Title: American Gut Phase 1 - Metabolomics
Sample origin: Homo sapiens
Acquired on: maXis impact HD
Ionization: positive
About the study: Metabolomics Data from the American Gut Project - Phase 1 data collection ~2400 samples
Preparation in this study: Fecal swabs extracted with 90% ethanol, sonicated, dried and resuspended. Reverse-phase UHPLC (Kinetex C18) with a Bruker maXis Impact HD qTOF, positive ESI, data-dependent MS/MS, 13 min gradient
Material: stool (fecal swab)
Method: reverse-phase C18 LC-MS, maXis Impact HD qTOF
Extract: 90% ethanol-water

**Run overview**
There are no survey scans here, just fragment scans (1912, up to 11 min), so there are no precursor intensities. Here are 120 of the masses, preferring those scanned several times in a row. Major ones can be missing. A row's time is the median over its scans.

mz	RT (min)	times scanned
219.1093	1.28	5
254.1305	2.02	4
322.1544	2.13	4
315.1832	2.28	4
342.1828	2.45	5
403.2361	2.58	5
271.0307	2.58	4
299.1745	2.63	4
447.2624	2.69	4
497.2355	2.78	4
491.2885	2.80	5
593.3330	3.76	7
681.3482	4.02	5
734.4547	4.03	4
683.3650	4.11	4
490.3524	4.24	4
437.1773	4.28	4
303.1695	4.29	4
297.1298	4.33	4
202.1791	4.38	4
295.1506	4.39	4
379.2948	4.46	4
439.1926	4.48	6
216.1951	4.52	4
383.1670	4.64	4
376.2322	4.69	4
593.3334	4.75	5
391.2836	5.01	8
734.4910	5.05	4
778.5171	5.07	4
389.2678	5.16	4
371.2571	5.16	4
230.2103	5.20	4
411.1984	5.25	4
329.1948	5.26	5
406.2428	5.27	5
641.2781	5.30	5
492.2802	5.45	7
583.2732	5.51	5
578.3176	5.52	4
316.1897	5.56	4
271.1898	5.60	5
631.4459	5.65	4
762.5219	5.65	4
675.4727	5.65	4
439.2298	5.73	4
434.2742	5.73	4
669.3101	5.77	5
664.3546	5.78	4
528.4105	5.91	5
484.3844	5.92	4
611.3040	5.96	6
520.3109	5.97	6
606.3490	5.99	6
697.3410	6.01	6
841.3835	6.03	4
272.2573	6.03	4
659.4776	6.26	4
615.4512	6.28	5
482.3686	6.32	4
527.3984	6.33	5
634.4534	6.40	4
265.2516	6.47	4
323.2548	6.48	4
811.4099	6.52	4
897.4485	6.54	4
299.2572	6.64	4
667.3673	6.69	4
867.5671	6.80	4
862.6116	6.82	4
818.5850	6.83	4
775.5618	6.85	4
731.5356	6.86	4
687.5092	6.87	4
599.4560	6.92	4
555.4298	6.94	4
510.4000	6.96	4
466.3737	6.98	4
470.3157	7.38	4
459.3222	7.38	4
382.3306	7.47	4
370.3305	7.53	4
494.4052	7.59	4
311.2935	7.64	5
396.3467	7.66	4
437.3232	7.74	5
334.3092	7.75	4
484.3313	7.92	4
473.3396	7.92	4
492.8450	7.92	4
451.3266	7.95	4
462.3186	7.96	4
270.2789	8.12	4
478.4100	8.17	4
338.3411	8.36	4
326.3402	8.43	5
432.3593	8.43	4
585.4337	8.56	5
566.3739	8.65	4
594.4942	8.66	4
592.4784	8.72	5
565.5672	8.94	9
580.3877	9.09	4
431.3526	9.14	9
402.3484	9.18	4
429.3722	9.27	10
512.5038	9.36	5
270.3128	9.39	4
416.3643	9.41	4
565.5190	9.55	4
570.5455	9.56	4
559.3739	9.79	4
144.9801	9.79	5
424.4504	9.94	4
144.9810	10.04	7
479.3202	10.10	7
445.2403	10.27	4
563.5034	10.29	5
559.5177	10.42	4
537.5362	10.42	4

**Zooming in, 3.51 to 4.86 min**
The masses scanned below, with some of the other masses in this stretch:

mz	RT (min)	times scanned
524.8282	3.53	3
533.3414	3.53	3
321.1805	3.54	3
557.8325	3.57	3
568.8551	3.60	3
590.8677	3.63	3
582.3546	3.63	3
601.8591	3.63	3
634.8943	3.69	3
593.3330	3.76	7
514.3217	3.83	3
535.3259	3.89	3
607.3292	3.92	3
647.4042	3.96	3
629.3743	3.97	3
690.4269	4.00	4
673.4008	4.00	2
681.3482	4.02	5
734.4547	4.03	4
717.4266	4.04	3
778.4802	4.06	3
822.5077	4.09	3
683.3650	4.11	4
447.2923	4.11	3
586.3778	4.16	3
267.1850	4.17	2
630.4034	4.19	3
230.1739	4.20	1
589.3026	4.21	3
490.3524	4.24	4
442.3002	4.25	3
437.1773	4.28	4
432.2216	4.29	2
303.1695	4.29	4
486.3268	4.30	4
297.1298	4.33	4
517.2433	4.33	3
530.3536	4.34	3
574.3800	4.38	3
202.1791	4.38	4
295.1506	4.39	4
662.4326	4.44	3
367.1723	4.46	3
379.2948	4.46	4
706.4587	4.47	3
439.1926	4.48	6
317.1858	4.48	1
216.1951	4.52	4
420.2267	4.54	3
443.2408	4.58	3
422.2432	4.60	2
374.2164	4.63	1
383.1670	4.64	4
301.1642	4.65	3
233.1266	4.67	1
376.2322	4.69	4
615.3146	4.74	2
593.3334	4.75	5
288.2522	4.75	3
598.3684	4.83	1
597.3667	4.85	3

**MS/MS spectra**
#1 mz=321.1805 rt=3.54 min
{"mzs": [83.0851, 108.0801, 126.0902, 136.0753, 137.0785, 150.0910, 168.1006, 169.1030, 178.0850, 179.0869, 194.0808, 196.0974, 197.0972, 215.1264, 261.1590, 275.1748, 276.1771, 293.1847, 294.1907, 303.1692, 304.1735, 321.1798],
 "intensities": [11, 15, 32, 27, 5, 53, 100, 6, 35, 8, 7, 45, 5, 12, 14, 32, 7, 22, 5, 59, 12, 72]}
Likely formula C17H24N2O4 ([M+H]+, ion C17H25N2O4+).
Assigned peaks: 321.1798 = precursor; 303.1692 = C17H23N2O3+ (H2O lost); 293.1847 = C16H25N2O3+ (CO lost); 275.1748 = C16H23N2O2+ (CH2O2 lost); 261.1590 = C15H21N2O2+ (C2H4O2 lost); 215.1264 = C11H19O4+ (C6H6N2 lost); 194.0808 = C10H12NO3+ (C7H13NO lost); 178.0850 = C10H12NO2+ (C7H13NO2 lost); 168.1006 = C9H14NO2+ (C8H11NO2 lost); 150.0910 = C9H12NO+ (C8H13NO3 lost); 136.0753 = C8H10NO+ (C9H15NO3 lost); 126.0902 = C7H12NO+ (C10H13NO3 lost); 108.0801 = C7H10N+; 83.0851 = C6H11+

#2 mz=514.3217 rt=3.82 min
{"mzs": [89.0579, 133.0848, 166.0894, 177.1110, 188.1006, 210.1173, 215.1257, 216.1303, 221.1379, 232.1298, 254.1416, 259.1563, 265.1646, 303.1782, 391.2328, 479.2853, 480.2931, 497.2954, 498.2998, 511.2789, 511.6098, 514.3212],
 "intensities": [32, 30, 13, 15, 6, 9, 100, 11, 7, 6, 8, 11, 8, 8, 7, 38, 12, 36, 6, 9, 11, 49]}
Likely formula C23H44O11 ([M+NH4]+, ion C23H48NO11+).
Assigned peaks: 514.3212 = precursor; 497.2954 = C23H45O11+ (NH3 lost); 259.1563 = C16H21NO2+•; 232.1298 = C14H18NO2+; 221.1379 = C10H21O5+; 215.1257 = C11H19O4+; 177.1110 = C8H17O4+; 133.0848 = C6H13O3+; 89.0579 = C4H9O2+
Chance of each structure for C23H44O11 [M+NH4]+: O=C(O)CCCCCCCC(=O)OCCOCCOCCOCCOCCOCCOCCO (in silico): 0.20; none of these: 0.80

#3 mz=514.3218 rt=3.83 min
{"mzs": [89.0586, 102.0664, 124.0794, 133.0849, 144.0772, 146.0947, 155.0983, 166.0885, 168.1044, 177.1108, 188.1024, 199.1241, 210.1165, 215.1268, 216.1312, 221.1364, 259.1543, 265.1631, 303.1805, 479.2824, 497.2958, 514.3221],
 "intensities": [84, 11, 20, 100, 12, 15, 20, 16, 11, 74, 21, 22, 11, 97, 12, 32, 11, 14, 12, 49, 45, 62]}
Likely formula C23H44O11 ([M+NH4]+, ion C23H48NO11+).
Assigned peaks: 514.3221 = precursor; 479.2824 = C23H43O10+ (H2O + NH3 lost); 265.1631 = C12H25O6+; 259.1543 = C16H21NO2+•; 221.1364 = C10H21O5+; 215.1268 = C11H19O4+; 177.1108 = C8H17O4+; 133.0849 = C6H13O3+; 89.0586 = C4H9O2+
Chance of each structure for C23H44O11 [M+NH4]+: O=C(O)CCCCCCCC(=O)OCCOCCOCCOCCOCCOCCOCCO (in silico): 0.18; none of these: 0.82

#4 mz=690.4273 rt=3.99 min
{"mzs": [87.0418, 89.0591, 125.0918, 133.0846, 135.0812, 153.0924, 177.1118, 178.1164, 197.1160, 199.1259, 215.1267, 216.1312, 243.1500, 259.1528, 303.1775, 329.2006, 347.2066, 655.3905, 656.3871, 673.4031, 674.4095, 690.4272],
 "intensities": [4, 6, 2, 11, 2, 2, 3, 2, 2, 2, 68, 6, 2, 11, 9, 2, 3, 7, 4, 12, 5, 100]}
Likely formula C31H60O15 ([M+NH4]+, ion C31H64NO15+).
Assigned peaks: 690.4272 = precursor; 303.1775 = C15H27O6+; 259.1528 = C13H23O5+; 215.1267 = C11H19O4+; 177.1118 = C8H17O4+; 133.0846 = C6H13O3+; 89.0591 = C4H9O2+
Chance of each structure for C31H60O15 [M+NH4]+: O=C(O)CCCCCCCC(=O)OCCOCCOCCOCCOCCOCCOCCOCCOCCOCCOCCO (in silico): 0.19; none of these: 0.81

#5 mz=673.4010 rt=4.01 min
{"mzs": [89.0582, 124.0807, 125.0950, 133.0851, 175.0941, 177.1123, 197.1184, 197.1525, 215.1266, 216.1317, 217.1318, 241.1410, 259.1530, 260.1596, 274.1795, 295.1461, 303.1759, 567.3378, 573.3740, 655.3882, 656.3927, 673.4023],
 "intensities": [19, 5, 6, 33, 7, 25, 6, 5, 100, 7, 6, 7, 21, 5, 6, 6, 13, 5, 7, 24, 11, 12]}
Elutes with scan 4, and the two masses fit one molecule, C31H60O15, as [M+NH4]+ there and [M+H]+ here. The ion is then C31H61O15+.
Assigned peaks: 673.4023 = precursor; 655.3882 = C31H59O14+ (H2O lost); 303.1759 = C15H27O6+; 295.1461 = C23H19+; 259.1530 = C13H23O5+; 241.1410 = C13H21O4+; 215.1266 = C11H19O4+; 197.1525 = C12H21O2+; 175.0941 = C8H15O4+; 133.0851 = C6H13O3+; 125.0950 = C8H13O+; 89.0582 = C4H9O2+
Chance of each structure for C31H60O15 [M+H]+: O=C(O)CCCCCCCC(=O)OCCOCCOCCOCCOCCOCCOCCOCCOCCOCCOCCO (in silico): 0.22; none of these: 0.78

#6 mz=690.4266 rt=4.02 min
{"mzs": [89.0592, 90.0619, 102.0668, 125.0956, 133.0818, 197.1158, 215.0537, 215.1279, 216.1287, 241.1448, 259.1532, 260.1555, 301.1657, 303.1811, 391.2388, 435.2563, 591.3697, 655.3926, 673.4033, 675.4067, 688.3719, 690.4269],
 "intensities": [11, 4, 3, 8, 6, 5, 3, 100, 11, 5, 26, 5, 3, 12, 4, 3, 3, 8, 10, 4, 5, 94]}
The ion is C31H64NO15+.
Assigned peaks: 690.4269 = precursor; 303.1811 = C18H25NO3+•; 259.1532 = C13H23O5+; 215.1279 = C14H17NO+•; 197.1158 = C11H17O3+; 125.0956 = C8H13O+; 89.0592 = C4H9O2+

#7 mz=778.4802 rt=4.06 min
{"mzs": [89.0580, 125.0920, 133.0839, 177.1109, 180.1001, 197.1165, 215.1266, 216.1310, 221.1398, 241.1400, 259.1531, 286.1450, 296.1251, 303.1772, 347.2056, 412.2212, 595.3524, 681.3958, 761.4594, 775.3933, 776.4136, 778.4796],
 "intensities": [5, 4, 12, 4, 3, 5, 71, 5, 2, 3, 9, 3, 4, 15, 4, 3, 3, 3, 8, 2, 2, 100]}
Likely formula C35H68O17 ([M+NH4]+, ion C35H72NO17+).
Assigned peaks: 778.4796 = precursor; 347.2056 = C17H31O7+; 303.1772 = C15H27O6+; 296.1251 = C18H18NO3+; 259.1531 = C13H23O5+; 241.1400 = C13H21O4+; 215.1266 = C11H19O4+; 197.1165 = C11H17O3+; 180.1001 = C10H14NO2+; 177.1109 = C8H17O4+; 133.0839 = C6H13O3+; 89.0580 = C4H9O2+
Chance of each structure for C35H68O17 [M+NH4]+: O=C(O)CCCCCCCC(=O)OCCOCCOCCOCCOCCOCCOCCOCCOCCOCCOCCOCCOCCO (in silico): 0.22; none of these: 0.78

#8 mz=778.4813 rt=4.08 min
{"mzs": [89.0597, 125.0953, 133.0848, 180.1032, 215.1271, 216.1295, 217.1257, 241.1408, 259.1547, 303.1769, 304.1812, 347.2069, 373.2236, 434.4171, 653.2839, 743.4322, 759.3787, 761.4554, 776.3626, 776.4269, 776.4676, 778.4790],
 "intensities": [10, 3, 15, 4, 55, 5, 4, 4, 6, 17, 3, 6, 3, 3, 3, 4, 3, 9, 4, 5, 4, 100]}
Likely formula C35H68O17 ([M+NH4]+, ion C35H72NO17+).
Assigned peaks: 778.4790 = precursor; 743.4322 = C35H67O16+ (H2O + NH3 lost); 347.2069 = C20H29NO4+•; 303.1769 = C15H27O6+; 259.1547 = C16H21NO2+•; 241.1408 = C13H21O4+; 215.1271 = C11H19O4+; 133.0848 = C6H13O3+; 125.0953 = C8H13O+; 89.0597 = C4H9O2+
Chance of each structure for C35H68O17 [M+NH4]+: O=C(O)CCCCCCCC(=O)OCCOCCOCCOCCOCCOCCOCCOCCOCCOCCOCCOCCOCCO (in silico): 0.20; none of these: 0.80

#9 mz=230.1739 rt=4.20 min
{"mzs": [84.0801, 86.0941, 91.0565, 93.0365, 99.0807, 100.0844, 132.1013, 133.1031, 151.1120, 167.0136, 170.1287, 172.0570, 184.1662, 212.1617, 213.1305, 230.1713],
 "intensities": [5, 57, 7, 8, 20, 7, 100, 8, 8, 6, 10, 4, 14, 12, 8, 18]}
Likely formula C12H23NO3 ([M+H]+, ion C12H24NO3+). Likely class: Carboxylic acids and derivatives. This scan alone may not settle the call.
Assigned peaks: 230.1713 = precursor; 212.1617 = C12H22NO2+ (H2O lost); 132.1013 = C6H14NO2+ (C6H10O lost); 99.0807 = C6H11O+ (C6H13NO2 lost); 84.0801 = C5H10N+ (C7H14O3 lost)

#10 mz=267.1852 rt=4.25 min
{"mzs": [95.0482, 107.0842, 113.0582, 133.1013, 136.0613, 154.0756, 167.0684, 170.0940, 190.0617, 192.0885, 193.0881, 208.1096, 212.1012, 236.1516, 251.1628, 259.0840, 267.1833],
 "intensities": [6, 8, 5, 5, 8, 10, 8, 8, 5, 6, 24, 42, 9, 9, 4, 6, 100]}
Likely formula C18H22N2 ([M+H]+, ion C18H23N2+).
Assigned peaks: 267.1833 = precursor; 208.1096 = C15H14N+ (C3H9N lost); 193.0881 = C14H11N+•; 170.0940 = C12H12N+ (C6H11N lost); 154.0756 = C12H10+•; 133.1013 = C10H13+ (C8H10N2 lost); 107.0842 = C8H11+ (C10H12N2 lost)
Chance of each structure for C18H22N2 [M+H]+: desipramine, CNCCCN1c2ccccc2CCc2ccccc21: 0.39; none of these: 0.61

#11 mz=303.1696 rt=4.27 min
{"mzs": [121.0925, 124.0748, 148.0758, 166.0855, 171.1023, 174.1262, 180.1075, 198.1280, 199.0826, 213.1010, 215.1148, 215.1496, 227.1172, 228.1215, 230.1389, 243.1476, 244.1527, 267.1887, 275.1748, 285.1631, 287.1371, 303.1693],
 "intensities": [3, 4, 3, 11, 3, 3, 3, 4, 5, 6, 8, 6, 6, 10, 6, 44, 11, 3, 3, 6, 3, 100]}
The ion is C17H23N2O3+.
Assigned peaks: 303.1693 = precursor; 287.1371 = C16H19N2O3+ (CH4 lost); 275.1748 = C16H23N2O2+ (CO lost); 243.1476 = C15H19N2O+ (C2H4O2 lost); 230.1389 = C14H18N2O+•; 227.1172 = C14H15N2O+ (C3H8O2 lost); 215.1148 = C13H15N2O+ (C4H8O2 lost); 213.1010 = C13H13N2O+ (C4H10O2 lost); 174.1262 = C12H16N+ (C5H7NO3 lost); 166.0855 = C9H12NO2+ (C8H11NO lost); 124.0748 = C7H10NO+ (C10H13NO2 lost)

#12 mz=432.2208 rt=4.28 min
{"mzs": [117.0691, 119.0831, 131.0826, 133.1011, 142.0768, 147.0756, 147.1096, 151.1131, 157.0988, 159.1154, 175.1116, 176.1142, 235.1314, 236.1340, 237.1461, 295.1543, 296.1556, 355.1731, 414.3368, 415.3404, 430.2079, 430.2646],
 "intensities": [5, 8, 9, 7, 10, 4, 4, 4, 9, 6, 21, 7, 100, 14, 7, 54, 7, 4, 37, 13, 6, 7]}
The ion is C20H34NO9+. Likely class: Carboxylic acids and derivatives.
Assigned peaks: 355.1731 = C18H27O7+ (C2H7NO2 lost); 295.1543 = C19H21NO2+•; 237.1461 = C14H21O3+ (C6H13NO6 lost); 235.1314 = C14H19O3+ (C6H15NO6 lost); 175.1116 = C12H15O+; 159.1154 = C12H15+; 142.0768 = C11H10+•; 133.1011 = C10H13+; 117.0691 = C9H9+

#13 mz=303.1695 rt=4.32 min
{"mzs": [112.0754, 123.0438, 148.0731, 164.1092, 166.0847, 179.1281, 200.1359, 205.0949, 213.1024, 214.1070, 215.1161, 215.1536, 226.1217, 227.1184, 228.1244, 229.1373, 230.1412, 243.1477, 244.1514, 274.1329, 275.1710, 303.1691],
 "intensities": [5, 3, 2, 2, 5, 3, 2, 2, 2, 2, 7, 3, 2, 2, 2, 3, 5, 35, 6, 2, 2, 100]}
The ion is C17H23N2O3+. Likely class: Tetrapyrroles and derivatives.
Assigned peaks: 303.1691 = precursor; 243.1477 = C15H19N2O+ (C2H4O2 lost); 230.1412 = C14H18N2O+•; 226.1217 = C15H16NO+ (C2H7NO2 lost); 215.1536 = C14H19N2+ (C3H4O3 lost); 215.1161 = C13H15N2O+ (C4H8O2 lost); 205.0949 = C11H13N2O2+ (C6H10O lost); 166.0847 = C9H12NO2+ (C8H11NO lost); 123.0438 = C7H7O2+ (C10H16N2O lost); 112.0754 = C6H10NO+ (C11H13NO2 lost)

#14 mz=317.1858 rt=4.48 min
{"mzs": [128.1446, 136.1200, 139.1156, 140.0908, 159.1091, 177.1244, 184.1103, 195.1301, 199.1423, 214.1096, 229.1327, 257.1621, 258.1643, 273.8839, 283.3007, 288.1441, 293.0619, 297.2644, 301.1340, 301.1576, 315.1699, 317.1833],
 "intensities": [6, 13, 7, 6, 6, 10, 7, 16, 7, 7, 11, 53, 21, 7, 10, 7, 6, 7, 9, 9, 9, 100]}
Ion formula probably C18H25N2O3+. This scan alone may not settle the call.

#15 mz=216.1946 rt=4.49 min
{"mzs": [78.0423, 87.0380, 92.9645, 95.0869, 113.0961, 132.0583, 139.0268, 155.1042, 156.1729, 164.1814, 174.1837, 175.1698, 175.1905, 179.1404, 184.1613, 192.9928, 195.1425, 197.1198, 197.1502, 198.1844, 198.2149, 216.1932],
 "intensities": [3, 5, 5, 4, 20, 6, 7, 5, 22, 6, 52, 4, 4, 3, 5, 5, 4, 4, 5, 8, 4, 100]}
The ion is C12H26NO2+.
Assigned peaks: 216.1932 = precursor; 198.1844 = C12H24NO+ (H2O lost); 174.1837 = C10H24NO+ (C2H2O lost); 156.1729 = C10H22N+ (C2H4O2 lost); 113.0961 = C7H13O+ (C5H13NO lost)

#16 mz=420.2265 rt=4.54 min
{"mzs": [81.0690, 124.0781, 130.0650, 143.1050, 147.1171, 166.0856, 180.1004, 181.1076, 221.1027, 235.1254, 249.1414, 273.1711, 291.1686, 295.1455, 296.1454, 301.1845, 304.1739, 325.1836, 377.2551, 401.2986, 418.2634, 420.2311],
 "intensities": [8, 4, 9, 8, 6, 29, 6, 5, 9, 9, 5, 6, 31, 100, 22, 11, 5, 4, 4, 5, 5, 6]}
Ion formula probably C25H30N3O3+.
Assigned peaks: 295.1455 = C23H19+; 291.1686 = C16H23N2O3+ (C9H7N lost); 180.1004 = C10H14NO2+; 166.0856 = C9H12NO2+; 143.1050 = C8H15O2+; 130.0650 = C9H8N+; 81.0690 = C6H9+

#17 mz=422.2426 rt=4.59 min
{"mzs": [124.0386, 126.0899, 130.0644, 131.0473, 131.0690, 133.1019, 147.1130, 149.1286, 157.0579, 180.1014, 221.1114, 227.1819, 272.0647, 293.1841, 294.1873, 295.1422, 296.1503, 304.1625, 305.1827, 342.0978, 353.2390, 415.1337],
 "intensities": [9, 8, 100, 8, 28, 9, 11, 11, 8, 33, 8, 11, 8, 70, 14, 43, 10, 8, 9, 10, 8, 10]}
Likely formula C25H31N3O3 ([M+H]+, ion C25H32N3O3+). This scan alone may not settle the call.
Assigned peaks: 305.1827 = C17H25N2O3+ (C8H7N lost); 304.1625 = C16H22N3O3+ (C9H10 lost); 295.1422 = C18H19N2O2+ (C7H13NO lost); 293.1841 = C16H25N2O3+ (C9H7N lost); 180.1014 = C10H14NO2+; 131.0473 = C9H7O+; 130.0644 = C9H8N+; 126.0899 = C7H12NO+; 124.0386 = C6H6NO2+

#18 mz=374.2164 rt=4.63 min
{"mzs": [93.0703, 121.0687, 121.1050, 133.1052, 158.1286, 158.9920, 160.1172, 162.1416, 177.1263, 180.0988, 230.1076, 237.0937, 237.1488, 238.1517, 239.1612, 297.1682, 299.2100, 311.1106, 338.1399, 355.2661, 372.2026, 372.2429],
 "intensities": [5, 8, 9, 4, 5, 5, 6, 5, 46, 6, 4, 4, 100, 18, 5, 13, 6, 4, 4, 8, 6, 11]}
The ion is C18H32NO7+.
Assigned peaks: 297.1682 = C16H25O5+ (C2H7NO2 lost); 239.1612 = C14H23O3+ (C4H9NO4 lost); 237.1488 = C17H19N+•; 237.0937 = C9H17O7+ (C9H15N lost); 177.1263 = C12H17O+ (C6H15NO6 lost); 158.9920 = C5H3O6+; 93.0703 = C7H9+

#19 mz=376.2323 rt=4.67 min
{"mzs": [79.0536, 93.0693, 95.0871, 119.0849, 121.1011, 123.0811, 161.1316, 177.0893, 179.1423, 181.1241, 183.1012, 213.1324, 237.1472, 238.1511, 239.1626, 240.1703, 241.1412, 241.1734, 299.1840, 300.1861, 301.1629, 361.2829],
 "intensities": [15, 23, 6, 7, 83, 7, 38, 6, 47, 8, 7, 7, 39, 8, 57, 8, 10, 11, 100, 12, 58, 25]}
Likely formula C18H30O7 ([M+NH4]+, ion C18H34NO7+).
Assigned peaks: 301.1629 = C15H25O6+ (C3H9NO lost); 299.1840 = C16H27O5+ (C2H7NO2 lost); 241.1412 = C13H21O4+ (C5H13NO3 lost); 239.1626 = C14H23O3+ (C4H11NO4 lost); 183.1012 = C10H15O3+ (C8H19NO4 lost); 179.1423 = C12H19O+ (C6H15NO6 lost); 177.0893 = C11H13O2+; 161.1316 = C12H17+; 121.1011 = C9H13+; 119.0849 = C9H11+; 93.0693 = C7H9+; 79.0536 = C6H7+

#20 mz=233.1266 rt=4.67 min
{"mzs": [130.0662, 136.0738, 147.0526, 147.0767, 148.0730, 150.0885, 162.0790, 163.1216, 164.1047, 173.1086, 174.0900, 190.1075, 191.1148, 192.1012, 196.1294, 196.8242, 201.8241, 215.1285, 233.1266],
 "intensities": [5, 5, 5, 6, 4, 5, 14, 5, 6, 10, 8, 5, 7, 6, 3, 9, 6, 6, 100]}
The ion is C13H17N2O2+. This scan alone may not settle the call.

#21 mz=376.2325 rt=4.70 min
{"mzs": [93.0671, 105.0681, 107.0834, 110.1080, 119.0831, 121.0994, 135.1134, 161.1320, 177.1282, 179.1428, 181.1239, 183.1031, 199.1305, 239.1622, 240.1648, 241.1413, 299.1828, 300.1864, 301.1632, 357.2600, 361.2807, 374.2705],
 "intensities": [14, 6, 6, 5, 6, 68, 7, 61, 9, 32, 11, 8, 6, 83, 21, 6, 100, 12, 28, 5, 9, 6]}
Likely formula C18H30O7 ([M+NH4]+, ion C18H34NO7+).
Assigned peaks: 301.1632 = C15H25O6+ (C3H9NO lost); 299.1828 = C16H27O5+ (C2H7NO2 lost); 241.1413 = C13H21O4+ (C5H13NO3 lost); 239.1622 = C14H23O3+ (C4H11NO4 lost); 199.1305 = C11H19O3+ (C7H15NO4 lost); 179.1428 = C12H19O+ (C6H15NO6 lost); 161.1320 = C12H17+; 121.0994 = C9H13+; 105.0681 = C8H9+

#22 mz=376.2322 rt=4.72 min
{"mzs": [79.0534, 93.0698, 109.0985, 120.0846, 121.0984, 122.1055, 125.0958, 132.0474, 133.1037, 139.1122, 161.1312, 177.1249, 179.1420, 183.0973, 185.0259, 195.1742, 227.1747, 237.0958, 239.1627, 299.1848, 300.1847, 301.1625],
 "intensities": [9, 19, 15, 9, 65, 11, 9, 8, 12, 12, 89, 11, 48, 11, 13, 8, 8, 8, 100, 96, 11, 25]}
Likely formula C18H30O7 ([M+NH4]+, ion C18H34NO7+).
Assigned peaks: 301.1625 = C15H25O6+ (C3H9NO lost); 299.1848 = C16H27O5+ (C2H7NO2 lost); 239.1627 = C14H23O3+ (C4H11NO4 lost); 237.0958 = C9H17O7+ (C9H17N lost); 195.1742 = C13H23O+ (C5H11NO6 lost); 179.1420 = C12H19O+ (C6H15NO6 lost); 177.1249 = C12H17O+; 161.1312 = C12H17+; 125.0958 = C8H13O+; 93.0698 = C7H9+; 79.0534 = C6H7+

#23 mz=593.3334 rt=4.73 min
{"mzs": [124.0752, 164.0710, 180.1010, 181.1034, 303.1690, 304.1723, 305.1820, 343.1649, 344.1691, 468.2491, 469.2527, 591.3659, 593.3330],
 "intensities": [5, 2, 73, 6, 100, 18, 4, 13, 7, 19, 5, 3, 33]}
Likely formula C33H44N4O6 ([M+H]+, ion C33H45N4O6+). Likely class: Tetrapyrroles and derivatives.
Assigned peaks: 593.3330 = precursor; 305.1820 = C17H25N2O3+; 303.1690 = C17H23N2O3+; 180.1010 = C10H14NO2+; 124.0752 = C7H10NO+
Chance of each structure for C33H44N4O6 [M+H]+: Urobilinogen, CCC1=C(C)C(Cc2[nH]c(Cc3[nH]c(CC4NC(=O)C(C)=C4CC)c(C)c3CCC(=O)O)c(CCC(=O)O)c2C)NC1=O: 0.47; CCC1=C(C)C(Cc2[nH]c(Cc3[nH]c(CC4NC(=O)C(CC)=C4C)c(C)c3CCC(=O)O)c(CCC(=O)O)c2C)NC1=O: 0.14; none of these: 0.39

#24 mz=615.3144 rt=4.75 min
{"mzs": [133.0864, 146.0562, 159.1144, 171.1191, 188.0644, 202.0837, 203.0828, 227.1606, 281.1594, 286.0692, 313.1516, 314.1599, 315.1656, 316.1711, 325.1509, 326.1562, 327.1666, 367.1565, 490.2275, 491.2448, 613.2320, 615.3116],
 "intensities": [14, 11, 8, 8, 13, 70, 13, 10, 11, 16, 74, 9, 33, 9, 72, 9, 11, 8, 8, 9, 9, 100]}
Appears at about the same time as scan 23, and the two masses fit one molecule, C33H44N4O6, as [M+H]+ there and [M+Na]+ here. Tentatively Urobilinogen, CCC1=C(C)C(Cc2[nH]c(Cc3[nH]c(CC4NC(=O)C(C)=C4CC)c(C)c3CCC(=O)O)c(CCC(=O)O)c2C)NC1=O (C33H44N4O6, [M+Na]+). Likely class: Tetrapyrroles and derivatives.
Assigned peaks: 615.3116 = precursor; 491.2448 = C27H36N2NaO5+ (C6H8N2O lost); 314.1599 = C19H21N3Na+; 286.0692 = C15H12NO5+; 227.1606 = C11H24NaO3+; 188.0644 = C6H10N3O4+; 171.1191 = C5H16N4NaO+; 159.1144 = C12H15+; 146.0562 = C7H9NNaO+
Chance of each structure for C33H44N4O6 [M+Na]+: Urobilinogen, CCC1=C(C)C(Cc2[nH]c(Cc3[nH]c(CC4NC(=O)C(C)=C4CC)c(C)c3CCC(=O)O)c(CCC(=O)O)c2C)NC1=O: 0.53; CCC1=C(C)C(Cc2[nH]c(Cc3[nH]c(CC4NC(=O)C(CC)=C4C)c(C)c3CCC(=O)O)c(CCC(=O)O)c2C)NC1=O: 0.16; none of these: 0.31

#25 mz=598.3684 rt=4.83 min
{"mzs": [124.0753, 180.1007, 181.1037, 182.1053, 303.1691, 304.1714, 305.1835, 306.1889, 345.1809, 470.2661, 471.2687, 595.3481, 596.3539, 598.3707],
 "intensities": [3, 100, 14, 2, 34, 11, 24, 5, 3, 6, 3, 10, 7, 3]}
Tentatively Stercobilinogen, CCC1C(=O)NC(Cc2[nH]c(Cc3[nH]c(CC4NC(=O)C(C)C4CC)c(C)c3CCC(=O)O)c(CCC(=O)O)c2C)C1C (C33H48N4O6, [M+H]+). What was isolated is the M+1 isotope of that ion.

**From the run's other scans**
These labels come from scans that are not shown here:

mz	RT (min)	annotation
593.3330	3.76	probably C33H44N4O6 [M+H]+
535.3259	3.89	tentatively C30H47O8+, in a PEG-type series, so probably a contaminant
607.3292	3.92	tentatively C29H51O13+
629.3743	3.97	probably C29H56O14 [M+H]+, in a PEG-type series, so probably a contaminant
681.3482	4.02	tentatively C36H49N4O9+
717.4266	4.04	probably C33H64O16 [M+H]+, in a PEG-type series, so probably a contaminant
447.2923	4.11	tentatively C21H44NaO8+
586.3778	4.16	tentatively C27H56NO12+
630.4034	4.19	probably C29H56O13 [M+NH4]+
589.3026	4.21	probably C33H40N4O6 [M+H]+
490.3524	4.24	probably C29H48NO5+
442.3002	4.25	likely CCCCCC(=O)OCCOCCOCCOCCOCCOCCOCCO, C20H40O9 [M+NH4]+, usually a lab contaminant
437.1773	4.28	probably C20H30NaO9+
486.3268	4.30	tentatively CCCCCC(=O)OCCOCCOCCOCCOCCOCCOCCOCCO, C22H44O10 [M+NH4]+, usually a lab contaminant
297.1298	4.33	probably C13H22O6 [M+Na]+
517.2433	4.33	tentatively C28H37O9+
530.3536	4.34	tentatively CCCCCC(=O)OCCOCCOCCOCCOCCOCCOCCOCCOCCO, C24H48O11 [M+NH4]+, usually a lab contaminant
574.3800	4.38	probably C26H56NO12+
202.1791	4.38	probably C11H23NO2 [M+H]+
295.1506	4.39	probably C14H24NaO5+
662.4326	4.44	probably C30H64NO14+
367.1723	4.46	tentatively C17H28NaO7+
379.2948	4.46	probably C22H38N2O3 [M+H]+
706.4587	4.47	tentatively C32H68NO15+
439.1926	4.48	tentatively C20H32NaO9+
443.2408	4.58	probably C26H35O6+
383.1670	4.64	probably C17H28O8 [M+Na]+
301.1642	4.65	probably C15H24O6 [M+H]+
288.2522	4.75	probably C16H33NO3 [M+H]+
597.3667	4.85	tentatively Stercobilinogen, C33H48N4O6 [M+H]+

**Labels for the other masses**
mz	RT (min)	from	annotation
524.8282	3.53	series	likely a PEG-type polymer or detergent, one of a series with steps of C2H4O
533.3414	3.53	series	likely a PEG-type polymer or detergent, one of a series with steps of C2H4O
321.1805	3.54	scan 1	probably C17H24N2O4 [M+H]+
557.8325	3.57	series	likely a PEG-type polymer or detergent, one of a series with steps of C2H4O
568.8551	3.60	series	likely a PEG-type polymer or detergent, one of a series with steps of C2H4O
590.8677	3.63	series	likely a PEG-type polymer or detergent, one of a series with steps of C2H4O
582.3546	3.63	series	likely a PEG-type polymer or detergent, one of a series with steps of C2H4O
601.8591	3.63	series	likely a PEG-type polymer or detergent, one of a series with steps of C2H4O
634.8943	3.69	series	likely a PEG-type polymer or detergent, one of a series with steps of C2H4O
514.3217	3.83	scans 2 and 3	probably C23H44O11 [M+NH4]+
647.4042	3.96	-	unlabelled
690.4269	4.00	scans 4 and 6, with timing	probably [M+NH4]+ of the molecule that gives 673.4008 (C31H60O15), in a PEG-type series, so probably a contaminant
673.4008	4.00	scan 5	probably C31H60O15 [M+H]+, in a PEG-type series, so probably a contaminant
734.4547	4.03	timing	probably [M+NH4]+ of the molecule that gives 717.4266 (C33H64O16), in a PEG-type series, so probably a contaminant
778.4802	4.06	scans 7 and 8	probably C35H68O17 [M+NH4]+, in a PEG-type series, so probably a contaminant
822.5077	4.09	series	likely a PEG-type polymer or detergent, one of a series with steps of C2H4O
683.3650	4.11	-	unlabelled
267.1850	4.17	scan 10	probably C18H22N2 [M+H]+
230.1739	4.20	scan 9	probably C12H23NO3 [M+H]+
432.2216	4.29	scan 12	C20H34NO9+
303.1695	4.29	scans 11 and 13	C17H23N2O3+
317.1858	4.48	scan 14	tentatively C18H25N2O3+
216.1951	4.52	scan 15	C12H26NO2+
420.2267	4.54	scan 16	tentatively C25H30N3O3+
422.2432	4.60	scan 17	probably C25H31N3O3 [M+H]+
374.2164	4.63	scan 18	C18H32NO7+
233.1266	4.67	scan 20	probably C13H17N2O2+
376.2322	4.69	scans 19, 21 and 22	probably C18H30O7 [M+NH4]+
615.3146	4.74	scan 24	tentatively Urobilinogen, C33H44N4O6 [M+Na]+
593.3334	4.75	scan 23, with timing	probably [M+H]+ of the molecule that gives 615.3146 (tentatively Urobilinogen)
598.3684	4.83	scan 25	perhaps an isotope peak of C33H49N4O6+

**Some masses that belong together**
- At 4.00 min, 2 masses probably come from one molecule, C31H60O15, in a PEG-type series, so probably a contaminant: 673.4008 [M+H]+ and 690.4269 [M+NH4]+.
- At 4.04 min, 2 masses probably come from one molecule, C33H64O16, in a PEG-type series, so probably a contaminant: 717.4266 [M+H]+ and 734.4547 [M+NH4]+.
- At 4.74 min, 2 masses probably come from one molecule, tentatively Urobilinogen (C33H44N4O6): 615.3146 [M+Na]+ and 593.3334 [M+H]+.